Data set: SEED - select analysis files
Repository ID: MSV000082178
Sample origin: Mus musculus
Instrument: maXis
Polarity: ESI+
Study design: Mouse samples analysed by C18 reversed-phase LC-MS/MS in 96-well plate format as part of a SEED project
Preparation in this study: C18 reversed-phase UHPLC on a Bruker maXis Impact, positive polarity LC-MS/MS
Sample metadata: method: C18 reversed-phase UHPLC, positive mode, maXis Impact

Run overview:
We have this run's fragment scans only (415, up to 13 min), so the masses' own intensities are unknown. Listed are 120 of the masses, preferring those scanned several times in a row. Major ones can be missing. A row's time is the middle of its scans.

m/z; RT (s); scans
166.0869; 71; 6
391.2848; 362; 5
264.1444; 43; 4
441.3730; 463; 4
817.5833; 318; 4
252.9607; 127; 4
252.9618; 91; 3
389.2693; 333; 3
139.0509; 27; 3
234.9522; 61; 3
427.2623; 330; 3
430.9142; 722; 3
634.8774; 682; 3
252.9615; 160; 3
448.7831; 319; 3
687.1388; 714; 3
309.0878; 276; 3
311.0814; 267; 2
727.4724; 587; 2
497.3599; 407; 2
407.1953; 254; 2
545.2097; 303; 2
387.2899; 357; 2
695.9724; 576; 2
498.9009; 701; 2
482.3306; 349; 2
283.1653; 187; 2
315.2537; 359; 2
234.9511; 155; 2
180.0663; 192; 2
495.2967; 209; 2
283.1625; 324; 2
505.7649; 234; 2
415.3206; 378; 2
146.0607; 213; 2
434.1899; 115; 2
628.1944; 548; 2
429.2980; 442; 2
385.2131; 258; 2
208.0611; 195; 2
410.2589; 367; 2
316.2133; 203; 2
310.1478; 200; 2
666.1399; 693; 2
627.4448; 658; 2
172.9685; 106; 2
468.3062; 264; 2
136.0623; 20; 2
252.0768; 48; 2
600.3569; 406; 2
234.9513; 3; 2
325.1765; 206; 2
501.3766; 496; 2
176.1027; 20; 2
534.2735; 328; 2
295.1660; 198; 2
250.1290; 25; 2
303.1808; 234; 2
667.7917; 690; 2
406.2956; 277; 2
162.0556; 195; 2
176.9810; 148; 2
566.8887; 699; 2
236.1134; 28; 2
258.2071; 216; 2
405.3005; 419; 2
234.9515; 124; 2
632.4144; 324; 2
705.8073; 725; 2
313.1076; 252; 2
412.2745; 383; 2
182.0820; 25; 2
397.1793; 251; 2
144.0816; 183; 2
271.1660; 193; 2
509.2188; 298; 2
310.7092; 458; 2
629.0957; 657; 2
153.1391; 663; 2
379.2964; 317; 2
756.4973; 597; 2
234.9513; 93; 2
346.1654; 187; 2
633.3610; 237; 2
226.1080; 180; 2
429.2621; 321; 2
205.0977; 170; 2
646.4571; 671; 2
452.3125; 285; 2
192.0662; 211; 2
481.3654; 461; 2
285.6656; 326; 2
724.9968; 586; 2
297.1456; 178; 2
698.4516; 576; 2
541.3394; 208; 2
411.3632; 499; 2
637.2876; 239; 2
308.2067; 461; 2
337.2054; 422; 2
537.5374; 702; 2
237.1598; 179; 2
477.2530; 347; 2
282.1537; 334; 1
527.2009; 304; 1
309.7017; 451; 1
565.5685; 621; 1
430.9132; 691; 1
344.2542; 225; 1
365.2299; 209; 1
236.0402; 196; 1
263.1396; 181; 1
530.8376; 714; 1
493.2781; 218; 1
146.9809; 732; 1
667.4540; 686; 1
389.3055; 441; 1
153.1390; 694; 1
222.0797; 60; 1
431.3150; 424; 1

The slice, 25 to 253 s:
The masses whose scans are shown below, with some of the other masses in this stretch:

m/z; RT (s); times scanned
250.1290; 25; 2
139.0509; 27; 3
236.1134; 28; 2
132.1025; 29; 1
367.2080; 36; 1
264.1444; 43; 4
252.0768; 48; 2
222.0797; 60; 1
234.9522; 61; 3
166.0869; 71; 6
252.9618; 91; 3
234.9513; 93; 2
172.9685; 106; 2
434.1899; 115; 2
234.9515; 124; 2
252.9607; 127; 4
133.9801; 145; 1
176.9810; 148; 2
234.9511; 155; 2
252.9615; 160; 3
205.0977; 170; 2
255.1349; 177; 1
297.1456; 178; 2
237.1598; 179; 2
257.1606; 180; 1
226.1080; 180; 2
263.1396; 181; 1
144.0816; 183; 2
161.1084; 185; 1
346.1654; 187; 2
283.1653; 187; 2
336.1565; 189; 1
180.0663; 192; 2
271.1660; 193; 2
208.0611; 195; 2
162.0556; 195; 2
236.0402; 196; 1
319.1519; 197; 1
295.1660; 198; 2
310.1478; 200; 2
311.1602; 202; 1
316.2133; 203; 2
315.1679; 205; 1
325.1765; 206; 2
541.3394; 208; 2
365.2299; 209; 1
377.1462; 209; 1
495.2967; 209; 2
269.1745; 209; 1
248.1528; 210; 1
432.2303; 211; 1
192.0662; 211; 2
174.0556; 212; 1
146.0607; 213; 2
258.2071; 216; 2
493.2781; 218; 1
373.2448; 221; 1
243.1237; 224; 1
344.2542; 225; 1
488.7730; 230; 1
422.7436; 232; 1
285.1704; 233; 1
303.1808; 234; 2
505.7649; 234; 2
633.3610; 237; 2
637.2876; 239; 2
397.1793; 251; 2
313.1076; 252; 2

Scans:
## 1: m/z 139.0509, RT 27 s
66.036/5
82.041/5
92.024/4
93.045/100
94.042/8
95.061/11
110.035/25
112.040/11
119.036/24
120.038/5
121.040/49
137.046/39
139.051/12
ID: [M+H]+ of C6H6N2O2, probably Urocanic acid, O=C(O)C=Cc1cnc[nH]1. Likely class: Azoles.
Peaks: 93.045 C5H5N2+ loss of CH2O2; 95.061 C5H7N2+ loss of CO2; 112.040 C5H6NO2+ loss of HCN; 121.040 C6H5N2O+ loss of H2O
Ranked candidates for C6H6N2O2 [M+H]+: Urocanic acid, O=C(O)C=Cc1cnc[nH]1: 83%; 2-(1H-pyrimidin-6-ylidene)acetic acid, O=C(O)C=C1C=CN=CN1: 6%; other: 11%

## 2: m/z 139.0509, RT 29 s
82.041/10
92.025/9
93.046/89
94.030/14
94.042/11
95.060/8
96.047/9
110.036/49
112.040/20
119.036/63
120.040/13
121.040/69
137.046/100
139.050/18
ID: [M+H]+ of C6H6N2O2, probably Urocanic acid, O=C(O)C=Cc1cnc[nH]1.

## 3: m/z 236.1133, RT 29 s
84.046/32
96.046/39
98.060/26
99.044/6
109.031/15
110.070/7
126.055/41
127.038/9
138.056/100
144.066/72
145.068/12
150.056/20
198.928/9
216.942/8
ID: Tentatively Methyl 2-acetamido-2-deoxy-glucopyranoside, COC1OC(CO)C(O)C(O)C1NC(C)=O (C9H17NO6, [M+H]+). Likely class: Organooxygen compounds.
Peaks: 84.046 C4H6NO+; 96.046 C5H6NO+; 98.060 C5H8NO+; 99.044 C5H7O2+; 126.055 C6H8NO2+; 138.056 C7H8NO2+; 144.066 C6H10NO3+ loss of C3H8O3; 150.056 C8H8NO2+
Ranked candidates for C9H17NO6 [M+H]+: Methyl 2-acetamido-2-deoxy-glucopyranoside, COC1OC(CO)C(O)C(O)C1NC(C)=O: 53%; COC1C(O)C(CO)OC(O)C1NC(C)=O: 12%; other: 35%

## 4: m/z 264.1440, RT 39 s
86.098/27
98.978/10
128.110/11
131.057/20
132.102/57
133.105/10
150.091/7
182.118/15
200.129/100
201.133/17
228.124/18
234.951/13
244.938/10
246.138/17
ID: Ion C11H22NO6+, likely [M+H]+ of C11H21NO6; structure open. Likely class: Carboxylic acids and derivatives. A better scan would help confirm this.
Peaks: 132.102 C6H14NO2+; 150.091 C9H12NO+; 182.118 C10H16NO2+; 200.129 C10H18NO3+ loss of CH2O2 + H2O; 228.124 C11H18NO4+ loss of 2 H2O
Ranked candidates for C11H21NO6 [M+H]+: CC(C)CC(NCC(=O)C(O)C(O)CO)C(=O)O: 17%; CC(C)CC(NCC1(O)OCC(O)C1O)C(=O)O (in silico): 15%; other: 68%

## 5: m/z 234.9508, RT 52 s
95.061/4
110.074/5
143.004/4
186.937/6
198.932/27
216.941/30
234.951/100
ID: Likely inorganic or metal-containing ion.

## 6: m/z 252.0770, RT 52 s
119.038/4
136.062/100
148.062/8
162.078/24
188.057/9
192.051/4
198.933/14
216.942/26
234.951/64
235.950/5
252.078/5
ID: Tentative composition C9H15N3NaO2S+. This spectrum alone may not be enough to confirm it.
Ranked candidates for C9H15N3O2S [M+Na]+: Ergothioneine, C[N+](C)(C)C(Cc1cnc([S-])[nH]1)C(=O)O: 23%; other: 77%

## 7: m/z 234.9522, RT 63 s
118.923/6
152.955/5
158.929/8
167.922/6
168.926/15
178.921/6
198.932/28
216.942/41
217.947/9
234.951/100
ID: Likely inorganic or metal-containing ion.

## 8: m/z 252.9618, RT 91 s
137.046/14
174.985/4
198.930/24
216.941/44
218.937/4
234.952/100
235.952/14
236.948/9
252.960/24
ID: Likely inorganic or metal-containing ion.

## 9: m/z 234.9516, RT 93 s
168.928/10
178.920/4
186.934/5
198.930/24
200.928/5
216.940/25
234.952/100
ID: Likely inorganic or metal-containing ion.

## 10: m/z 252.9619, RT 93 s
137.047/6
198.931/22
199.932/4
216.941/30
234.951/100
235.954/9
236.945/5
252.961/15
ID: Likely inorganic or metal-containing ion.

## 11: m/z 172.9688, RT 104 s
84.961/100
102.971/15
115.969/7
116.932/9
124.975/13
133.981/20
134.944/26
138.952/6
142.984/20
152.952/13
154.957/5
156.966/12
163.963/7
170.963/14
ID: Likely inorganic or metal-containing ion.

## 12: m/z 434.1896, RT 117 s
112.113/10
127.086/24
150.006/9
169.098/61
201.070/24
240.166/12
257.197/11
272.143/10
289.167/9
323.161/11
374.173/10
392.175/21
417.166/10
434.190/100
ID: Tentative composition C17H32N5O4S2+.
Peaks: 112.113 C7H14N+; 169.098 C8H13N2O2+; 257.197 C12H25N4O2+; 417.166 C17H29N4O4S2+ loss of NH3; 434.190 C17H32N5O4S2+ (precursor)

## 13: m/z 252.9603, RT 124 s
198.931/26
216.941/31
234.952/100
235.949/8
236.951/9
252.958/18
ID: Likely inorganic or metal-containing ion.

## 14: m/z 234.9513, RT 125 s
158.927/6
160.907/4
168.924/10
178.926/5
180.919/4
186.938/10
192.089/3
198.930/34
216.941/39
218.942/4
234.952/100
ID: Likely inorganic or metal-containing ion.

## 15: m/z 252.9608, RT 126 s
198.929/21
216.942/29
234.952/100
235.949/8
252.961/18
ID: Likely inorganic or metal-containing ion.

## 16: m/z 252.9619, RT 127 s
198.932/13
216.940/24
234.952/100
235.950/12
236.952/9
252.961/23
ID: Likely inorganic or metal-containing ion.

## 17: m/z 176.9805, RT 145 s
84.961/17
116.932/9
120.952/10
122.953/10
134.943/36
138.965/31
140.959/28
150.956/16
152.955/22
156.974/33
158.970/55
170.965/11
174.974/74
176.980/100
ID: Likely inorganic or metal-containing ion.

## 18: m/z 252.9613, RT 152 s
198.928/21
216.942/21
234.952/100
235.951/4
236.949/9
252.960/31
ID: Likely inorganic or metal-containing ion.

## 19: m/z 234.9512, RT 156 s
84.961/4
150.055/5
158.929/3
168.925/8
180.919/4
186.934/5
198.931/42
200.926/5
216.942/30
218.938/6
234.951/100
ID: Likely inorganic or metal-containing ion.

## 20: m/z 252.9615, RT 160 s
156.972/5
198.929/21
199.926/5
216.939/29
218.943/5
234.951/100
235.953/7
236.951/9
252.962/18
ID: Likely inorganic or metal-containing ion.

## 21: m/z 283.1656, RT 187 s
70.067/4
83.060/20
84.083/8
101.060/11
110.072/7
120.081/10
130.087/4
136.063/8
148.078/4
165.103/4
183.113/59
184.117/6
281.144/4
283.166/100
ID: Tentative composition C14H23N2O4+. A better scan would help confirm this.
Peaks: 83.060 C4H7N2+; 101.060 C5H9O2+; 120.081 C8H10N+; 130.087 C6H12NO2+; 136.063 C7H8N2O+•; 165.103 C9H13N2O+; 183.113 C9H15N2O2+; 283.166 C14H23N2O4+ (precursor)

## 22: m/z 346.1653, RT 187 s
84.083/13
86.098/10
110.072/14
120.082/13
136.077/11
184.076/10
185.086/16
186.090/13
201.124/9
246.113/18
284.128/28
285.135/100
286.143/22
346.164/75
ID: Fragments with one fitting formula: 136.077 C8H10NO+, 120.082 C8H10N+, 86.098 C5H12N+.

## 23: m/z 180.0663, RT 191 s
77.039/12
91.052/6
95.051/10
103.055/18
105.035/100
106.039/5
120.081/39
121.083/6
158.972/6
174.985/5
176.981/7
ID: [M+H]+ of C9H9NO3, probably Hippuric acid, O=C(O)CNC(=O)c1ccccc1. Some main peaks are unassigned, so the spectrum may be mixed.

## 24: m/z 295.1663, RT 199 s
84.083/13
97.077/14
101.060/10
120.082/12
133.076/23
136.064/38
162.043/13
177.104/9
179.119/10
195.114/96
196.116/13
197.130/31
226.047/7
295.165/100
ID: Tentative composition C15H23N2O4+.
Peaks: 97.077 C5H9N2+; 101.060 C5H9O2+; 120.082 C8H10N+; 133.076 C8H9N2+; 136.064 C7H8N2O+•; 162.043 C8H6N2O2+•; 177.104 C10H13N2O+; 179.119 C10H15N2O+; 195.114 C10H15N2O2+; 197.130 C10H17N2O2+ loss of C5H6O2; 295.165 C15H23N2O4+ (precursor)

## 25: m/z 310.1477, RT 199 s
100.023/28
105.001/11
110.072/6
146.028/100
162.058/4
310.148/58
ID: Formula candidates: C16H24NO3S+ 0.68. Top candidate: [M+H]+ of C16H23NO3S. Under C16H24NO3S+: peaks explained: 146.028 C5H8NO2S+, 105.001 C3H5O2S+, 100.023 C4H6NS+.

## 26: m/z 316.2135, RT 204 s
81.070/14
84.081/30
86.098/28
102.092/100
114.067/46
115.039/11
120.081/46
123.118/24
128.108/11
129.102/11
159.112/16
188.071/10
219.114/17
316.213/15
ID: Tentative composition C16H30NO5+. This spectrum alone may not be enough to confirm it.
Peaks: 81.070 C6H9+; 84.081 C5H10N+; 102.092 C5H12NO+; 115.039 C5H7O3+; 120.081 C8H10N+; 123.118 C9H15+; 128.108 C7H14NO+; 316.213 C16H30NO5+ (precursor)

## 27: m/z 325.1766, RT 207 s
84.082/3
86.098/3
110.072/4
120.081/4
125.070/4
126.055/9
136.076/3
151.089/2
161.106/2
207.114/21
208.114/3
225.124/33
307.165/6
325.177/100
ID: Losses from the precursor: H2O to 307.165. Formula candidates: C16H25N2O5+ 0.90. Top candidate: [M+H]+ of C16H24N2O5. Under C16H25N2O5+: fragment formulas: 307.165 C16H23N2O4+, 225.124 C11H17N2O3+, 207.114 C11H15N2O2+, 136.076 C8H10NO+, 126.055 C6H8NO2+, 120.081 C8H10N+, 86.098 C5H12N+, 84.082 C5H10N+.

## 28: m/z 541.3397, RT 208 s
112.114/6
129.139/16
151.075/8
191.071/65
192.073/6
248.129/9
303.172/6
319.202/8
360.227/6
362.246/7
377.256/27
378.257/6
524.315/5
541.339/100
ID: Ion C30H45N4O5+, likely [M+H]+ of C30H44N4O5; structure open.
Peaks: 112.114 C7H14N+; 129.139 C7H17N2+; 151.075 C9H11O2+; 191.071 C11H11O3+; 248.129 C14H18NO3+; 303.172 C17H23N2O3+; 319.202 C18H27N2O3+; 362.246 C20H32N3O3+; 377.256 C20H33N4O3+; 524.315 C30H42N3O5+ loss of NH3; 541.339 C30H45N4O5+ (precursor)

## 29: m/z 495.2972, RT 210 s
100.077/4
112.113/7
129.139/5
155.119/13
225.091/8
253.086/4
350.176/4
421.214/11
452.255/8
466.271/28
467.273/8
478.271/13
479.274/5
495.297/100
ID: Ion C28H39N4O4+, likely [M+H]+ of C28H38N4O4; structure open. Likely class: Macrolactams.
Peaks: 100.077 C5H10NO+; 112.113 C7H14N+; 129.139 C7H17N2+; 155.119 C8H15N2O+; 225.091 C15H13O2+; 253.086 C16H13O3+; 350.176 C22H24NO3+; 421.214 C25H29N2O4+ loss of C3H10N2; 452.255 C26H34N3O4+ loss of C2H5N; 466.271 C27H36N3O4+ loss of CH3N; 478.271 C28H36N3O4+ loss of NH3; 495.297 C28H39N4O4+ (precursor)
Ranked candidates for C28H38N4O4 [M+H]+: O=C1CC2NCCCNCCCCN(CCCN1)C(=O)CCc1ccc(O)c(c1)Oc1ccc2cc1 (in silico): 17%; other: 83%

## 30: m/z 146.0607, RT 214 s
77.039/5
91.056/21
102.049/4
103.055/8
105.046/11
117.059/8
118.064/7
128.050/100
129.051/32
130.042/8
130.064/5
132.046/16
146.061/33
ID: Tentative composition C9H8NO+. May be an in-source fragment.
Peaks: 77.039 C6H5+ loss of C3H3NO; 103.055 C8H7+ loss of HNCO; 128.050 C9H6N+ loss of H2O; 146.061 C9H8NO+ (precursor)

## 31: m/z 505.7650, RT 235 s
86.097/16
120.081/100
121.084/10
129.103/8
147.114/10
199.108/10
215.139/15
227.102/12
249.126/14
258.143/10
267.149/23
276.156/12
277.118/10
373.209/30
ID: Fragments with one fitting formula: 120.081 C8H10N+, 86.097 C5H12N+. Commonly read as 120.081 (phenylalanine immonium), 86.097 (leucine or isoleucine immonium), though other structures fit.

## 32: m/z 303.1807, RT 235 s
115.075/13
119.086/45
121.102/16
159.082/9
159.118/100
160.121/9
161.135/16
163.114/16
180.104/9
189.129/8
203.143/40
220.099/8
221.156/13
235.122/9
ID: Tentative composition C15H27O6+.
Peaks: 119.086 C9H11+; 121.102 C9H13+; 159.118 C12H15+; 163.114 C11H15O+; 189.129 C13H17O+; 203.143 C14H19O+; 221.156 C14H21O2+

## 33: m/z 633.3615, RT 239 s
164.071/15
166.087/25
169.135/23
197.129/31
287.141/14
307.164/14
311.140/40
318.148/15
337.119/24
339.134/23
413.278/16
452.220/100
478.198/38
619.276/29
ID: Ion C31H49N6O8+, likely [M+H]+ of C31H48N6O8; structure open. A better scan would help confirm this.
Peaks: 164.071 C9H10NO2+; 166.087 C9H12NO2+; 169.135 C9H17N2O+; 197.129 C10H17N2O2+; 287.141 C16H19N2O3+; 311.140 C18H19N2O3+; 413.278 C20H37N4O5+; 478.198 C21H28N5O8+
Ranked candidates for C31H48N6O8 [M+H]+: CC(C)C(NC(=O)C(NC(=O)C(NC(=O)C1CCCN1C(=O)C(Cc1ccc(O)cc1)NC(=O)CN)C(C)C)C(C)C)C(=O)O (in silico): 18%; other: 82%

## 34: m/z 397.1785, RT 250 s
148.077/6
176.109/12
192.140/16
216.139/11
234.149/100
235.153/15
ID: Tentative composition C19H29N2O5S+.
Peaks: 148.077 C9H10NO+; 192.140 C12H18NO+; 216.139 C14H18NO+; 234.149 C14H20NO2+

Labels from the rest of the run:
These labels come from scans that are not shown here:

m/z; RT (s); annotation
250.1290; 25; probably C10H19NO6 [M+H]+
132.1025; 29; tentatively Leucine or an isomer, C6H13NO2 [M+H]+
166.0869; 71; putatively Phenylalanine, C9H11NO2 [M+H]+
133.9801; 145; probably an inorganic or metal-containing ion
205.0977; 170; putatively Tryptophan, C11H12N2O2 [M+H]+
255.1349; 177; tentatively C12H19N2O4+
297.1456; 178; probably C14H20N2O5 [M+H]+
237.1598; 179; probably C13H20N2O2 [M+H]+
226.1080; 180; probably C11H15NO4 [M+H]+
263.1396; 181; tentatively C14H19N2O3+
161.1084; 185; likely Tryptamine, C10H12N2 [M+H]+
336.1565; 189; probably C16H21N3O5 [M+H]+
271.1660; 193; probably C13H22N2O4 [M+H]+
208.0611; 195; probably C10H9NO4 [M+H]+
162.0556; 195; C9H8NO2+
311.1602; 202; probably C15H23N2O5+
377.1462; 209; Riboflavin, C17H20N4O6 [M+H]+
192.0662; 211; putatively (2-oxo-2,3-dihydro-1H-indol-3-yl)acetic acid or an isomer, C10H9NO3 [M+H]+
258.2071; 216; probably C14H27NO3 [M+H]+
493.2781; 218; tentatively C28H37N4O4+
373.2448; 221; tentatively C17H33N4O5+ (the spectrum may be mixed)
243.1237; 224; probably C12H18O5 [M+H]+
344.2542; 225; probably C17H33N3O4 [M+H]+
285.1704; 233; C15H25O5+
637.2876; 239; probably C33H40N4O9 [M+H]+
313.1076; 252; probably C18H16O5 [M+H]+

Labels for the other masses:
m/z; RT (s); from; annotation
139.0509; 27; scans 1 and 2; likely Urocanic acid, C6H6N2O2 [M+H]+
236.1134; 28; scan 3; tentatively Methyl 2-acetamido-2-deoxy-glucopyranoside, C9H17NO6 [M+H]+
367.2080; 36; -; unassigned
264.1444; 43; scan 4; probably C11H21NO6 [M+H]+
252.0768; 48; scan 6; tentatively C9H15N3NaO2S+
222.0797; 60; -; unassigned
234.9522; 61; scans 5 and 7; probably an inorganic or metal-containing ion
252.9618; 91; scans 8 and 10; probably an inorganic or metal-containing ion
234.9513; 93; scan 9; probably an inorganic or metal-containing ion
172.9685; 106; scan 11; probably an inorganic or metal-containing ion
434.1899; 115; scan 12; tentatively C17H32N5O4S2+
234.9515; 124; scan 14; probably an inorganic or metal-containing ion
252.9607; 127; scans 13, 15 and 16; probably an inorganic or metal-containing ion
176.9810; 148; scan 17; probably an inorganic or metal-containing ion
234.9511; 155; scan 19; probably an inorganic or metal-containing ion
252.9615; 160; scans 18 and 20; probably an inorganic or metal-containing ion
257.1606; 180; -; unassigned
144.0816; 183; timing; probably [M+H-NH3]+ of the molecule that gives 161.1084 (likely Tryptamine)
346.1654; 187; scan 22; unassigned
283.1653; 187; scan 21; tentatively C14H23N2O4+
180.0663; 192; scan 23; likely Hippuric acid, C9H9NO3 [M+H]+ (the spectrum may be mixed)
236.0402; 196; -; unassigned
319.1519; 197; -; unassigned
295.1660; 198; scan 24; tentatively C15H23N2O4+
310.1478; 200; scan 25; unassigned
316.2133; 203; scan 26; tentatively C16H30NO5+
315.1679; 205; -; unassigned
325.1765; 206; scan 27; unassigned
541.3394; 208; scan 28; probably C30H44N4O5 [M+H]+
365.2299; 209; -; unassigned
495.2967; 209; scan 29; probably C28H38N4O4 [M+H]+
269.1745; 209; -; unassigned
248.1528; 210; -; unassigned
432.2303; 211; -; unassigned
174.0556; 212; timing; probably [M+H-H2O]+ of the molecule that gives 192.0662 (putatively (2-oxo-2,3-dihydro-1H-indol-3-yl)acetic acid or an isomer)
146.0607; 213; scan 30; tentatively C9H8NO+
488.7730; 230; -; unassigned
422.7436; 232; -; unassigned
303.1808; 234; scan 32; tentatively C15H27O6+
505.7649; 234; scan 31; unassigned
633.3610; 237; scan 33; probably C31H48N6O8 [M+H]+
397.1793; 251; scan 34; tentatively C19H29N2O5S+

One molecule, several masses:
- At 185 s, 2 masses probably come from one molecule, likely Tryptamine (C10H12N2): 161.1084 [M+H]+ and 144.0816 [M+H-NH3]+.
- At 211 s, 2 masses probably come from one molecule, putatively (2-oxo-2,3-dihydro-1H-indol-3-yl)acetic acid or an isomer (C10H9NO3): 192.0662 [M+H]+ and 174.0556 [M+H-H2O]+.